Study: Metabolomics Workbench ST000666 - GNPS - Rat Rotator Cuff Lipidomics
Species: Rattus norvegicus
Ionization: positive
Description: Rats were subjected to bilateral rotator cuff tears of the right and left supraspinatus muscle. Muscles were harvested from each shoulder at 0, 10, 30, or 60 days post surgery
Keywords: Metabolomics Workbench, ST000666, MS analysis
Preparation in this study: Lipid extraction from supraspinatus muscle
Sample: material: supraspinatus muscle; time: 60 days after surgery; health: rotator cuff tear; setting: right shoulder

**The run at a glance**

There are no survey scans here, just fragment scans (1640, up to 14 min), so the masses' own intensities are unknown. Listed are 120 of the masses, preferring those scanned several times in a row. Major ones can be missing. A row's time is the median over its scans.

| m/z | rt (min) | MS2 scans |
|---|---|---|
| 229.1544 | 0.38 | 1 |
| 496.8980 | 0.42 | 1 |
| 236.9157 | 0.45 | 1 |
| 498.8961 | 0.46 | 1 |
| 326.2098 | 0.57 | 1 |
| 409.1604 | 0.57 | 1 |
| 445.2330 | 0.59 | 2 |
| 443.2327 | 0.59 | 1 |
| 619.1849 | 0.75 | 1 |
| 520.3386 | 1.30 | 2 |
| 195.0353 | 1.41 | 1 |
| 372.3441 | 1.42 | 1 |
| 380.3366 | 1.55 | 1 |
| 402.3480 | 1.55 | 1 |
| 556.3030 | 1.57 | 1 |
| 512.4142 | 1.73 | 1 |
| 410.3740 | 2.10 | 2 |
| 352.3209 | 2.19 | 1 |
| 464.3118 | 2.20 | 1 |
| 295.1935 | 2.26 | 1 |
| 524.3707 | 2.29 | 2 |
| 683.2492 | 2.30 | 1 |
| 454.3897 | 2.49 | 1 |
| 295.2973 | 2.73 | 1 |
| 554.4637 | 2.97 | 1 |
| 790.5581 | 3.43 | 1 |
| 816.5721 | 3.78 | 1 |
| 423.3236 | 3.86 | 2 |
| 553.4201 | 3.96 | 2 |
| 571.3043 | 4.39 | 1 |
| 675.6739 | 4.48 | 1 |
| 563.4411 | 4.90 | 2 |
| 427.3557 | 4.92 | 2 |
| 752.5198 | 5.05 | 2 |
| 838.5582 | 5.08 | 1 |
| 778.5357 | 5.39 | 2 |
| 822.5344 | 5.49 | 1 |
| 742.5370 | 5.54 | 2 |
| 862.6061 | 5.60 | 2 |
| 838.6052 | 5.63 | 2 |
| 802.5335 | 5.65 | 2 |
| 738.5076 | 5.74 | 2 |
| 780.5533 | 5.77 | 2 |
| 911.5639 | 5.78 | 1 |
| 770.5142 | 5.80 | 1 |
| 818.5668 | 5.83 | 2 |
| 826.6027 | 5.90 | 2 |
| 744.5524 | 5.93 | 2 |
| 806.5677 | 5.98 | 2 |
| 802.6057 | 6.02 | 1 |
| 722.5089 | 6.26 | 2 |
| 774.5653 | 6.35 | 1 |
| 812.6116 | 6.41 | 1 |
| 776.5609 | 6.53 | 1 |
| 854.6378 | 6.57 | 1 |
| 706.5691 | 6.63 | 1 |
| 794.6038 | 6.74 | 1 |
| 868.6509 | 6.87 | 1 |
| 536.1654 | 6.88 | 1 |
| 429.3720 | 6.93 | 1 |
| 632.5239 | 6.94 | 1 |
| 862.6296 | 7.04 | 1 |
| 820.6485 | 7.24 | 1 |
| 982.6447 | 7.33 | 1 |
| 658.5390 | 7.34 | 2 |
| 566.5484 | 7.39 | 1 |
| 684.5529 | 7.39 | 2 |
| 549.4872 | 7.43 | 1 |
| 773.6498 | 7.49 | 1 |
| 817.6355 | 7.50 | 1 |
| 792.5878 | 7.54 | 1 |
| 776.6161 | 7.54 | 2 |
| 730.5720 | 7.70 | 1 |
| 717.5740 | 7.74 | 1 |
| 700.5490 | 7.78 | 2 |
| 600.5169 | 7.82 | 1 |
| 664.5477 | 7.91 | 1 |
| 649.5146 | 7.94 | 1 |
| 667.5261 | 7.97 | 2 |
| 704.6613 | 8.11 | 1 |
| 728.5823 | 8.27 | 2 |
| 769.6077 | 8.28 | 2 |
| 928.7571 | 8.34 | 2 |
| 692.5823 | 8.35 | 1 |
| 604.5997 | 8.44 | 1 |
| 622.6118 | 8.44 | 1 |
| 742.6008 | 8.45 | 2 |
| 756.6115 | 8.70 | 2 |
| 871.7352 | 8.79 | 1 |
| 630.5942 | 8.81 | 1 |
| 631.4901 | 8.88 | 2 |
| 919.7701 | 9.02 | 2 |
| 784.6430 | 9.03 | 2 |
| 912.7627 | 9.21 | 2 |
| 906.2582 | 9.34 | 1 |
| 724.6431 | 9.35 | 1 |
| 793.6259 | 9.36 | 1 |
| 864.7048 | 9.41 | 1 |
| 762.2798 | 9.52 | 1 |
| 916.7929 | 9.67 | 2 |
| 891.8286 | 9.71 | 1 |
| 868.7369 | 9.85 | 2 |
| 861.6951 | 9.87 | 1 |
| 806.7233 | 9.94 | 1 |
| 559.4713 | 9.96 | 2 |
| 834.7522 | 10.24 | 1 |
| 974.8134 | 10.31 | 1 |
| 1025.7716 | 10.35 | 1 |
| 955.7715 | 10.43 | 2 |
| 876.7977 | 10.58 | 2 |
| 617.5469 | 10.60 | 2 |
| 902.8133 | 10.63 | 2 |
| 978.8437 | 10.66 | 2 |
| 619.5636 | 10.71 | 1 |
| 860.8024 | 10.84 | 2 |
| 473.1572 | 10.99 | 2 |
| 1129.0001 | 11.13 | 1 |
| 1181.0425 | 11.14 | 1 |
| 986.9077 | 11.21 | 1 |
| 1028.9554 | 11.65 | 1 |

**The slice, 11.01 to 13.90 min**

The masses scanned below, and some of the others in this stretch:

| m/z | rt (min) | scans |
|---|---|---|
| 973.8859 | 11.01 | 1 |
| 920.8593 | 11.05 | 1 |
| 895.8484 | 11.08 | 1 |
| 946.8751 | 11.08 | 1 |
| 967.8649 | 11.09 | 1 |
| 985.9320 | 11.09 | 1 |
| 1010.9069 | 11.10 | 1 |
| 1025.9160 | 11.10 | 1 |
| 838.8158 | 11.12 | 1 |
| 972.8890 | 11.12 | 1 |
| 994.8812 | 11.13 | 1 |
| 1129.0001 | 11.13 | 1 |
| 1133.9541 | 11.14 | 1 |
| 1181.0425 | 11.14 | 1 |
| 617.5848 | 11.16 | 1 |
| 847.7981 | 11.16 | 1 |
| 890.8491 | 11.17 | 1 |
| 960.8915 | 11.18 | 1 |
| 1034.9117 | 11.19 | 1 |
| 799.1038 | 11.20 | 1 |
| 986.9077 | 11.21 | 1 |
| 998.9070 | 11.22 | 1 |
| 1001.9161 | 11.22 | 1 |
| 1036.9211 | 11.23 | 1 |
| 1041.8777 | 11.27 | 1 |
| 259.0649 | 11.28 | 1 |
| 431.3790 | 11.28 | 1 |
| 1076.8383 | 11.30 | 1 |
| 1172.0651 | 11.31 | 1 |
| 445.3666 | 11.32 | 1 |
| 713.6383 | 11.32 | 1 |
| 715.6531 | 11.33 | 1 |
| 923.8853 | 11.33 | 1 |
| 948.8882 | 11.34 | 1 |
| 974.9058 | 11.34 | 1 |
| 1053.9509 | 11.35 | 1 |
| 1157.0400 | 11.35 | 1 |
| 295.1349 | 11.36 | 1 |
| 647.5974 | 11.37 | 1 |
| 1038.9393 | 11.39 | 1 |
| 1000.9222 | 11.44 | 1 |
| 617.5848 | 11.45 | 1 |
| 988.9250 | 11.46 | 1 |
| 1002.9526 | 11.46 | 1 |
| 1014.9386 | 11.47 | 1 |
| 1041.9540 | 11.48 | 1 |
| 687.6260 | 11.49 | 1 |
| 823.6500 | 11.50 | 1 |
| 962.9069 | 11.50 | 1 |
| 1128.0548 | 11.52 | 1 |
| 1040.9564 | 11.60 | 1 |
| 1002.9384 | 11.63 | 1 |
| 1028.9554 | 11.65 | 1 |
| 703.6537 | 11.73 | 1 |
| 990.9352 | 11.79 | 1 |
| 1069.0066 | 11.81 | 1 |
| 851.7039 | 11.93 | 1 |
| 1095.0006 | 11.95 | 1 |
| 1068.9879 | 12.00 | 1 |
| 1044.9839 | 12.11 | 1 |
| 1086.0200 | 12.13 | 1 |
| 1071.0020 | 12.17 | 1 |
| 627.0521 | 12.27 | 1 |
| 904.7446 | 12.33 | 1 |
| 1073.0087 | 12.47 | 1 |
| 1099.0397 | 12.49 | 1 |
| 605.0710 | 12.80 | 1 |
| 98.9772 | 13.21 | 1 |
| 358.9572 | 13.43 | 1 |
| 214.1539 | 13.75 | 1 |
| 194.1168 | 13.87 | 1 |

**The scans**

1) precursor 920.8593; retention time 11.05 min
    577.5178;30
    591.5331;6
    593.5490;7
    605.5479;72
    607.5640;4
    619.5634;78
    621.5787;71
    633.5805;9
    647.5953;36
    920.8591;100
[M+NH4]+ of TG 55:1, C58H110O6 (rule-based lipid annotation).
Peak assignments: m/z 577.5178 C37H69O4+ | m/z 591.5331 C38H71O4+ | m/z 593.5490 C38H73O4+ | m/z 605.5479 C39H73O4+ | m/z 607.5640 C39H75O4+ | m/z 619.5634 C40H75O4+ | m/z 621.5787 C40H77O4+ | m/z 633.5805 C41H77O4+ | m/z 647.5953 C42H79O4+ | m/z 920.8591 C58H114NO6+ (precursor)

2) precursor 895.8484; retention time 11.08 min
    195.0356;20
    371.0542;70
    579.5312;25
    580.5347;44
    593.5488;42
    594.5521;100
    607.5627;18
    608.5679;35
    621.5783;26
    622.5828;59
Best ion formula, uncertain: C56H112NO6+. What was isolated is the M+1 isotope of that ion.

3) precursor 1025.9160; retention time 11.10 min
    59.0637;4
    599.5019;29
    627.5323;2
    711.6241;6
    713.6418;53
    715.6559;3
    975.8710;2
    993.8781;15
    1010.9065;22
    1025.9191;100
Best ion formula, uncertain: C65H121N2O6+. This ion alone may not settle the call.
Peak assignments: m/z 711.6241 C42H83N2O6+ | m/z 715.6559 C42H87N2O6+ | m/z 993.8781 C64H115NO6+• | m/z 1025.9191 C65H121N2O6+ (precursor)

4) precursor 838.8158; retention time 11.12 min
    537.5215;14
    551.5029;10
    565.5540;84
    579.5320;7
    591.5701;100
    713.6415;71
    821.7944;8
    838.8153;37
Ion formula C53H108NO5+; adduct and structure open. A better scan would help confirm this. Much of the strong signal is not assigned to this ion.

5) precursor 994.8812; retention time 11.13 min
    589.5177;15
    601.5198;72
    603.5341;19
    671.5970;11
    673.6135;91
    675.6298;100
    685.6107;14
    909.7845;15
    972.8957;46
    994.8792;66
Ion formula C62H117NNaO6+; adduct and structure open. This ion alone may not settle the call.
Peak assignments: m/z 909.7845 C57H106NaO6+ | m/z 994.8792 C62H117NNaO6+ (precursor)

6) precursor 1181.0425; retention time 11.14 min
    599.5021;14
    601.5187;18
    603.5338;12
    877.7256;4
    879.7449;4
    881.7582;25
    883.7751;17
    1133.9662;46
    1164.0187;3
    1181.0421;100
Best ion formula, uncertain: C75H138NO8+.

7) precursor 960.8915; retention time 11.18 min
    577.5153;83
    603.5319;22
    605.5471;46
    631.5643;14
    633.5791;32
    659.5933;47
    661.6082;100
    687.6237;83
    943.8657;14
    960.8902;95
triacylglycerol; TG 58:2; C61H114O6; [M+NH4]+. Only the total of carbons and double bonds is known.
Peak assignments: m/z 603.5319 C39H71O4+ | m/z 631.5643 C41H75O4+ | m/z 633.5791 C41H77O4+ | m/z 943.8657 C61H115O6+ | m/z 960.8902 C61H118NO6+ (precursor)

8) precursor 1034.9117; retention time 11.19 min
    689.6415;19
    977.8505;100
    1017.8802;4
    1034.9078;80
Best ion formula, uncertain: C67H120NO6+.
Peak assignments: m/z 689.6415 C45H85O4+ | m/z 977.8505 C64H113O6+ | m/z 1034.9078 C67H120NO6+ (precursor)

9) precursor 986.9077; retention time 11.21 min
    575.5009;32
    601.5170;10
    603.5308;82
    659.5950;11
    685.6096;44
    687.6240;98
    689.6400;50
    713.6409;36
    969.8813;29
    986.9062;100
Lipid: TG 60:3 (C63H116O6, [M+NH4]+). Only the total of carbons and double bonds is known.
Peak assignments: m/z 575.5009 C37H67O4+ | m/z 601.5170 C39H69O4+ | m/z 659.5950 C43H79O4+ | m/z 685.6096 C45H81O4+ | m/z 713.6409 C47H85O4+ | m/z 969.8813 C63H117O6+ | m/z 986.9062 C63H120NO6+ (precursor)

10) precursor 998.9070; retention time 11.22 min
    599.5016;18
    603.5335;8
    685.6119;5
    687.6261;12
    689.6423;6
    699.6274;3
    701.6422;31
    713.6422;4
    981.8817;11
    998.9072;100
Level 3: TG 61:4 | C64H116O6 | [M+NH4]+. Sum composition; the individual chains are not resolved.
Peak assignments: m/z 599.5016 C39H67O4+ | m/z 603.5335 C39H71O4+ | m/z 685.6119 C45H81O4+ | m/z 687.6261 C45H83O4+ | m/z 689.6423 C45H85O4+ | m/z 699.6274 C46H83O4+ | m/z 701.6422 C46H85O4+ | m/z 713.6422 C47H85O4+ | m/z 981.8817 C64H117O6+ | m/z 998.9072 C64H120NO6+ (precursor)

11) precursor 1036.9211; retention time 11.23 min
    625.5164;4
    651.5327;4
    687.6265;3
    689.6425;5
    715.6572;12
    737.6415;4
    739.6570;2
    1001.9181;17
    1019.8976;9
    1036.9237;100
Ion formula C67H122NO6+; adduct and structure open.
Peak assignments: m/z 625.5164 C41H69O4+ | m/z 651.5327 C43H71O4+ | m/z 687.6265 C45H83O4+ | m/z 689.6425 C45H85O4+ | m/z 715.6572 C47H87O4+ | m/z 737.6415 C49H85O4+ | m/z 739.6570 C49H87O4+ | m/z 1001.9181 C67H119NO4+• | m/z 1019.8976 C67H119O6+ | m/z 1036.9237 C67H122NO6+ (precursor)

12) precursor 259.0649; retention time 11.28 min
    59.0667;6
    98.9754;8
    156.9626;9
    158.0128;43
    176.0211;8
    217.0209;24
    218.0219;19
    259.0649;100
Probably not a sample metabolite as such: iron adduct ion, FeC13H17NO+.

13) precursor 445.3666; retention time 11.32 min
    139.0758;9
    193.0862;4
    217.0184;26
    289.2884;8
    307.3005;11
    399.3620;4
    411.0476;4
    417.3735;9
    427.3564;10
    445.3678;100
Best ion formula, uncertain: C29H49O3+.
Peak assignments: m/z 139.0758 C8H11O2+ | m/z 193.0862 C11H13O3+ | m/z 289.2884 C21H37+ | m/z 307.3005 C21H39O+ | m/z 399.3620 C28H47O+ | m/z 417.3735 C28H49O2+ | m/z 427.3564 C29H47O2+ | m/z 445.3678 C29H49O3+ (precursor)

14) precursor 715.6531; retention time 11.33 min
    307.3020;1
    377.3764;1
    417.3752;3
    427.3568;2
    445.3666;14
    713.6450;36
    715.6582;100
Tentative formulas, best first: C42H87N2O6+, score 0.41. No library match.

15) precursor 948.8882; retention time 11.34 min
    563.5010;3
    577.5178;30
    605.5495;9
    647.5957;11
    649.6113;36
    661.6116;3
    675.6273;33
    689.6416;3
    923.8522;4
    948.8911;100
Lipid: TG 57:1 (C60H114O6, [M+NH4]+).
Peak assignments: m/z 563.5010 C36H67O4+ | m/z 577.5178 C37H69O4+ | m/z 605.5495 C39H73O4+ | m/z 647.5957 C42H79O4+ | m/z 649.6113 C42H81O4+ | m/z 661.6116 C43H81O4+ | m/z 675.6273 C44H83O4+ | m/z 689.6416 C45H85O4+ | m/z 948.8911 C60H118NO6+ (precursor)

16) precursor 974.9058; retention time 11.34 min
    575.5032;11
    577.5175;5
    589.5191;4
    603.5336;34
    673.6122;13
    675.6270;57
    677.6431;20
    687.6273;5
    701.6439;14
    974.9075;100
triacylglycerol; TG 59:2; C62H116O6; [M+NH4]+.
Peak assignments: m/z 575.5032 C37H67O4+ | m/z 577.5175 C37H69O4+ | m/z 589.5191 C38H69O4+ | m/z 603.5336 C39H71O4+ | m/z 673.6122 C44H81O4+ | m/z 675.6270 C44H83O4+ | m/z 677.6431 C44H85O4+ | m/z 687.6273 C45H83O4+ | m/z 701.6439 C46H85O4+ | m/z 974.9075 C62H120NO6+ (precursor)

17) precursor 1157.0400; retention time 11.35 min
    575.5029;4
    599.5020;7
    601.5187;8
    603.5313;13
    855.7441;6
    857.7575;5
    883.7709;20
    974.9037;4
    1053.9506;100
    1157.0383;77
Ion C73H138NO8+, likely [M+NH4]+ of C73H134O8; structure open.

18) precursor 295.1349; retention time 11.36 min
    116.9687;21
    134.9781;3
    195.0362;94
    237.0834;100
Tentative formulas, best first: C17H16FN4+, score 0.11. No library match.

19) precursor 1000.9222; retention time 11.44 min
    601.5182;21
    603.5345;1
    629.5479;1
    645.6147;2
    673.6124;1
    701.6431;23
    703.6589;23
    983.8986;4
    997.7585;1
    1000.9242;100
Lipid: TG 61:3 (C64H118O6, [M+NH4]+).
Peak assignments: m/z 601.5182 C39H69O4+ | m/z 629.5479 C41H73O4+ | m/z 645.6147 C43H81O3+ | m/z 673.6124 C44H81O4+ | m/z 701.6431 C46H85O4+ | m/z 703.6589 C46H87O4+ | m/z 983.8986 C64H119O6+ | m/z 1000.9242 C64H122NO6+ (precursor)

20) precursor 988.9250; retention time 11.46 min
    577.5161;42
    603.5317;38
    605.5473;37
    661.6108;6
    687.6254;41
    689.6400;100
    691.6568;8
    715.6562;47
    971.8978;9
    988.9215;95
Level 3: TG 60:2 | C63H118O6 | [M+NH4]+.
Peak assignments: m/z 577.5161 C37H69O4+ | m/z 603.5317 C39H71O4+ | m/z 605.5473 C39H73O4+ | m/z 661.6108 C43H81O4+ | m/z 687.6254 C45H83O4+ | m/z 691.6568 C45H87O4+ | m/z 715.6562 C47H87O4+ | m/z 971.8978 C63H119O6+ | m/z 988.9215 C63H122NO6+ (precursor)

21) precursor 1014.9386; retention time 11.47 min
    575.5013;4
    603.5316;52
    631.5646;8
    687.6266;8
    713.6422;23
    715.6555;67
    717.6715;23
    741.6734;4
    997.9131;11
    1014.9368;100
Lipid: TG 62:3 (C65H120O6, [M+NH4]+).
Peak assignments: m/z 575.5013 C37H67O4+ | m/z 603.5316 C39H71O4+ | m/z 631.5646 C41H75O4+ | m/z 687.6266 C45H83O4+ | m/z 713.6422 C47H85O4+ | m/z 741.6734 C49H89O4+ | m/z 997.9131 C65H121O6+ | m/z 1014.9368 C65H124NO6+ (precursor)

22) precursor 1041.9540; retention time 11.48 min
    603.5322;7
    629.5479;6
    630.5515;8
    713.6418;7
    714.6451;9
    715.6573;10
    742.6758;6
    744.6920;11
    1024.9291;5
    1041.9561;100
Best ion formula, uncertain: C66H125N2O6+. This ion alone may not settle the call.
Peak assignments: m/z 742.6758 C48H88NO4+ | m/z 1024.9291 C66H122NO6+ | m/z 1041.9561 C66H125N2O6+ (precursor)

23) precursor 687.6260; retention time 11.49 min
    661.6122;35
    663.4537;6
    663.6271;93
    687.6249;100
Best ion formula, uncertain: C45H83O4+.

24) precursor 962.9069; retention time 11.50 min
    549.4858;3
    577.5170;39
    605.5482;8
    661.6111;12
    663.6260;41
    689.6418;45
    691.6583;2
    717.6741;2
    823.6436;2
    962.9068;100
[M+NH4]+ of TG 58:1, C61H116O6 (rule-based lipid annotation).
Peak assignments: m/z 549.4858 C35H65O4+ | m/z 577.5170 C37H69O4+ | m/z 605.5482 C39H73O4+ | m/z 661.6111 C43H81O4+ | m/z 663.6260 C43H83O4+ | m/z 689.6418 C45H85O4+ | m/z 691.6583 C45H87O4+ | m/z 717.6741 C47H89O4+ | m/z 962.9068 C61H120NO6+ (precursor)

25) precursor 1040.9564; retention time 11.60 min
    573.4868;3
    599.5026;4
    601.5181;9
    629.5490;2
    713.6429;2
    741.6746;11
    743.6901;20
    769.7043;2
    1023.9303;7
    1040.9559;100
Ion C67H126NO6+, likely [M+NH4]+ of C67H122O6; structure open.
Peak assignments: m/z 573.4868 C37H65O4+ | m/z 599.5026 C39H67O4+ | m/z 601.5181 C39H69O4+ | m/z 629.5490 C41H73O4+ | m/z 713.6429 C47H85O4+ | m/z 741.6746 C49H89O4+ | m/z 743.6901 C49H91O4+ | m/z 769.7043 C51H93O4+ | m/z 1023.9303 C67H123O6+ | m/z 1040.9559 C67H126NO6+ (precursor)

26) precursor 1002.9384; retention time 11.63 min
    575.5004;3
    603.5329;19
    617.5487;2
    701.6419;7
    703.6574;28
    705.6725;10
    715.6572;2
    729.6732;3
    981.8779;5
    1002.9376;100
triacylglycerol; TG 61:2; C64H120O6; [M+NH4]+.
Peak assignments: m/z 603.5329 C39H71O4+ | m/z 617.5487 C40H73O4+ | m/z 701.6419 C46H85O4+ | m/z 703.6574 C46H87O4+ | m/z 705.6725 C46H89O4+ | m/z 715.6572 C47H87O4+ | m/z 729.6732 C48H89O4+ | m/z 1002.9376 C64H124NO6+ (precursor)

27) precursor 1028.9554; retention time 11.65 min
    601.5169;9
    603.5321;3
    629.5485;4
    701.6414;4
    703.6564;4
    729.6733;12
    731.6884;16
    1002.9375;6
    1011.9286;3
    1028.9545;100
Ion formula C66H126NO6+; adduct and structure open. Likely class: Glycerolipids.
Peak assignments: m/z 601.5169 C39H69O4+ | m/z 603.5321 C39H71O4+ | m/z 629.5485 C41H73O4+ | m/z 701.6414 C46H85O4+ | m/z 703.6564 C46H87O4+ | m/z 729.6733 C48H89O4+ | m/z 731.6884 C48H91O4+ | m/z 1002.9375 C64H124NO6+ | m/z 1011.9286 C66H123O6+ | m/z 1028.9545 C66H126NO6+ (precursor)

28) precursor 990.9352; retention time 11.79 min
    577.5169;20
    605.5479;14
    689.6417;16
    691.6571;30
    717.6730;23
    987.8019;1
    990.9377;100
Lipid: TG 60:1 (C63H120O6, [M+NH4]+).
Peak assignments: m/z 577.5169 C37H69O4+ | m/z 605.5479 C39H73O4+ | m/z 689.6417 C45H85O4+ | m/z 691.6571 C45H87O4+ | m/z 717.6730 C47H89O4+ | m/z 990.9377 C63H124NO6+ (precursor)

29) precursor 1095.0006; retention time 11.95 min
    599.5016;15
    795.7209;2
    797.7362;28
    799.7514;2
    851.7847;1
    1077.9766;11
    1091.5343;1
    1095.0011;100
Best ion formula, uncertain: C71H132NO6+.
Peak assignments: m/z 795.7209 C53H95O4+ | m/z 797.7362 C53H97O4+ | m/z 799.7514 C53H99O4+ | m/z 1077.9766 C71H129O6+ | m/z 1095.0011 C71H132NO6+ (precursor)

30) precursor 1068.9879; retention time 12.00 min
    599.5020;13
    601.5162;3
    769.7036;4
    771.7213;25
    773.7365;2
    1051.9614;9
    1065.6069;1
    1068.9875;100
Ion C69H130NO6+, likely [M+NH4]+ of C69H126O6; structure open. Likely class: Glycerolipids.
Peak assignments: m/z 599.5020 C39H67O4+ | m/z 601.5162 C39H69O4+ | m/z 769.7036 C51H93O4+ | m/z 771.7213 C51H95O4+ | m/z 773.7365 C51H97O4+ | m/z 1051.9614 C69H127O6+ | m/z 1068.9875 C69H130NO6+ (precursor)

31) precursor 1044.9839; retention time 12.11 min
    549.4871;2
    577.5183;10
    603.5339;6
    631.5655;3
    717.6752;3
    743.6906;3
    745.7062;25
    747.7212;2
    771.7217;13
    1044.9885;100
Ion formula C67H130NO6+; adduct and structure open.
Peak assignments: m/z 577.5183 C37H69O4+ | m/z 603.5339 C39H71O4+ | m/z 631.5655 C41H75O4+ | m/z 717.6752 C47H89O4+ | m/z 743.6906 C49H91O4+ | m/z 745.7062 C49H93O4+ | m/z 747.7212 C49H95O4+ | m/z 771.7217 C51H95O4+ | m/z 1044.9885 C67H130NO6+ (precursor)

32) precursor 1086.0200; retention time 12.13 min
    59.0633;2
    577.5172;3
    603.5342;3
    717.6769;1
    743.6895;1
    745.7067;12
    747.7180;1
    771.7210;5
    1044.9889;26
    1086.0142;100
Best ion formula, uncertain: C69H133N2O6+. This ion alone may not settle the call.
Peak assignments: m/z 717.6769 C47H89O4+ | m/z 1044.9889 C67H130NO6+ | m/z 1086.0142 C69H133N2O6+ (precursor)

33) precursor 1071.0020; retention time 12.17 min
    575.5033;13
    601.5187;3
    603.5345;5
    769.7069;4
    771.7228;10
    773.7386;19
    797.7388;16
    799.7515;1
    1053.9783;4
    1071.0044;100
Best ion formula, uncertain: C69H132NO6+.
Peak assignments: m/z 601.5187 C39H69O4+ | m/z 603.5345 C39H71O4+ | m/z 769.7069 C51H93O4+ | m/z 771.7228 C51H95O4+ | m/z 773.7386 C51H97O4+ | m/z 797.7388 C53H97O4+ | m/z 799.7515 C53H99O4+ | m/z 1053.9783 C69H129O6+ | m/z 1071.0044 C69H132NO6+ (precursor)

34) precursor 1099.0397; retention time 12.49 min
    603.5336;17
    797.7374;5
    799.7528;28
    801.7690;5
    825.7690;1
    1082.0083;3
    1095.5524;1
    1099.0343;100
Ion C71H136NO6+, likely [M+NH4]+ of C71H132O6; structure open.
Peak assignments: m/z 797.7374 C53H97O4+ | m/z 799.7528 C53H99O4+ | m/z 801.7690 C53H101O4+ | m/z 1082.0083 C71H133O6+ | m/z 1099.0343 C71H136NO6+ (precursor)

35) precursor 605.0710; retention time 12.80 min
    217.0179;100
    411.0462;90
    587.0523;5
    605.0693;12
Tentative formulas, best first: C17H27NaO20P+, score 0.22. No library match.

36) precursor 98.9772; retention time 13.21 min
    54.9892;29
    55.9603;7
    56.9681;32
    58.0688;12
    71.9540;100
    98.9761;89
Reads as inorganic or metal-containing ion.

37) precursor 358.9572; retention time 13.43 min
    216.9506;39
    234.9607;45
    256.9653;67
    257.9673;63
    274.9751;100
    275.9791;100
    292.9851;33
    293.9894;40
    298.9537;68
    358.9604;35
Reads as inorganic or metal-containing ion.

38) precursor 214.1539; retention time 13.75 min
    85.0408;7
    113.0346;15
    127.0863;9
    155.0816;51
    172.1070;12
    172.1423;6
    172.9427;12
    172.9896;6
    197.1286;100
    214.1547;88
Ion C10H20N3O2+, likely [M+H]+ of C10H19N3O2; structure open. A better scan would help confirm this.
Peak assignments: m/z 113.0346 C4H5N2O2+ | m/z 127.0863 C6H11N2O+ | m/z 155.0816 C7H11N2O2+ | m/z 197.1286 C10H17N2O2+ | m/z 214.1547 C10H20N3O2+ (precursor)

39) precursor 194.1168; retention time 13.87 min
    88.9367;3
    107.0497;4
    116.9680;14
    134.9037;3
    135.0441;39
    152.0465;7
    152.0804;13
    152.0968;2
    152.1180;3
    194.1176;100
Ion formula C11H16NO2+; adduct and structure open.
Peak assignments: m/z 107.0497 C7H7O+ | m/z 135.0441 C8H7O2+ | m/z 194.1176 C11H16NO2+ (precursor)

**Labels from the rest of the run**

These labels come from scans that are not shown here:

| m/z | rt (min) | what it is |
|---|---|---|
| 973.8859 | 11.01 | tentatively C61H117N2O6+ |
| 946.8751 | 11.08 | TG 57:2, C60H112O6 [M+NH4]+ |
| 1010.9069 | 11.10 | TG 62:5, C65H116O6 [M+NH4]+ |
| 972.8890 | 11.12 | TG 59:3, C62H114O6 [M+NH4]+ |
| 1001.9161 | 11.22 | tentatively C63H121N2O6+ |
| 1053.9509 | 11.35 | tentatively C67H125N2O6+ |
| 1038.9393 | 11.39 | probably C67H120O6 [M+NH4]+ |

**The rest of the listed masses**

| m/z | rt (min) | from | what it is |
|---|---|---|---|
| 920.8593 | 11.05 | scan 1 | TG 55:1, C58H110O6 [M+NH4]+ |
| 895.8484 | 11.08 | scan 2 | perhaps an isotope peak of C56H112NO6+ |
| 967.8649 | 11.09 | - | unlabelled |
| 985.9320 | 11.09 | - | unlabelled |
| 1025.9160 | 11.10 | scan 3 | tentatively C65H121N2O6+ |
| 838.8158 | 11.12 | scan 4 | probably C53H108NO5+ (the spectrum may be mixed) |
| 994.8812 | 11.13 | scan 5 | probably C62H117NNaO6+ |
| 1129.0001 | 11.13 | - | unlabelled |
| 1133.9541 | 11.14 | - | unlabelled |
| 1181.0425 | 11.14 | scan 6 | tentatively C75H138NO8+ |
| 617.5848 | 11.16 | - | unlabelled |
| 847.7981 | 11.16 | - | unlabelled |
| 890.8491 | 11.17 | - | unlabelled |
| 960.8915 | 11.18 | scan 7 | TG 58:2, C61H114O6 [M+NH4]+ |
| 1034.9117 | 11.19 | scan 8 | tentatively C67H120NO6+ |
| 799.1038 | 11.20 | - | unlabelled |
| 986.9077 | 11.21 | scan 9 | TG 60:3, C63H116O6 [M+NH4]+ |
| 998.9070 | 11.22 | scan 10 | TG 61:4, C64H116O6 [M+NH4]+ |
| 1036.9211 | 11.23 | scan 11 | C67H122NO6+ |
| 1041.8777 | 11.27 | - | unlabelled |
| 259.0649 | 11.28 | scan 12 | probably an iron adduct ion |
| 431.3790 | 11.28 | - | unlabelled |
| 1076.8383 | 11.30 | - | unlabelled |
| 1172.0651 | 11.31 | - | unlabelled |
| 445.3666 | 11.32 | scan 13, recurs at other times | tentatively C29H49O3+ (perhaps background, or a peak's tail) |
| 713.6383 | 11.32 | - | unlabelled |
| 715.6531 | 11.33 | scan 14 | unlabelled |
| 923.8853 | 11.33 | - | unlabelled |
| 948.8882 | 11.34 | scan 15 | TG 57:1, C60H114O6 [M+NH4]+ |
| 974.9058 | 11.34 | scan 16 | TG 59:2, C62H116O6 [M+NH4]+ |
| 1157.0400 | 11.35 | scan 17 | probably C73H134O8 [M+NH4]+ |
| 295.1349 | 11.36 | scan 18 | unlabelled |
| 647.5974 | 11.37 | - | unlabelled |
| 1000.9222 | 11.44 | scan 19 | TG 61:3, C64H118O6 [M+NH4]+ |
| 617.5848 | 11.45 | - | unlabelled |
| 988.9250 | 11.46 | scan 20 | TG 60:2, C63H118O6 [M+NH4]+ |
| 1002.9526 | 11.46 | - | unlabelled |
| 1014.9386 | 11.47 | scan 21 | TG 62:3, C65H120O6 [M+NH4]+ |
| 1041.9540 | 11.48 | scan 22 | tentatively C66H125N2O6+ |
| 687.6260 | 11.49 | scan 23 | tentatively C45H83O4+ |
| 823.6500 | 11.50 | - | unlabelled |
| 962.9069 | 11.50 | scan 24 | TG 58:1, C61H116O6 [M+NH4]+ |
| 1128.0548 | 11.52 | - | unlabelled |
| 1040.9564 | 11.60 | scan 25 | probably C67H122O6 [M+NH4]+ |
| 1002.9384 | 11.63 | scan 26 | TG 61:2, C64H120O6 [M+NH4]+ |
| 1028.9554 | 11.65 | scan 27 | C66H126NO6+ |
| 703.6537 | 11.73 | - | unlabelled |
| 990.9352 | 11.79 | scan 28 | TG 60:1, C63H120O6 [M+NH4]+ |
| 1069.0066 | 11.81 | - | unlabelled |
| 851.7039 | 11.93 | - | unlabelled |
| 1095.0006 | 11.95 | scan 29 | tentatively C71H132NO6+ |
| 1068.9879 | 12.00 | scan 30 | probably C69H126O6 [M+NH4]+ |
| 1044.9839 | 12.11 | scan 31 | C67H130NO6+ |
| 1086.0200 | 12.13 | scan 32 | tentatively C69H133N2O6+ |
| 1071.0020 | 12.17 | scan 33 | tentatively C69H132NO6+ |
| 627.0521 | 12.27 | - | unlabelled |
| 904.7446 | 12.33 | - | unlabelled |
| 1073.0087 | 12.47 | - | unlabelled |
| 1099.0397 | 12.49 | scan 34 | probably C71H132O6 [M+NH4]+ |
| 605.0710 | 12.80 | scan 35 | unlabelled |
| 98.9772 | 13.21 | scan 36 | probably an inorganic or metal-containing ion |
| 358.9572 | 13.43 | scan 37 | probably an inorganic or metal-containing ion |
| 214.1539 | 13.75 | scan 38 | probably C10H19N3O2 [M+H]+ |
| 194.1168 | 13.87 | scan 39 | C11H16NO2+ |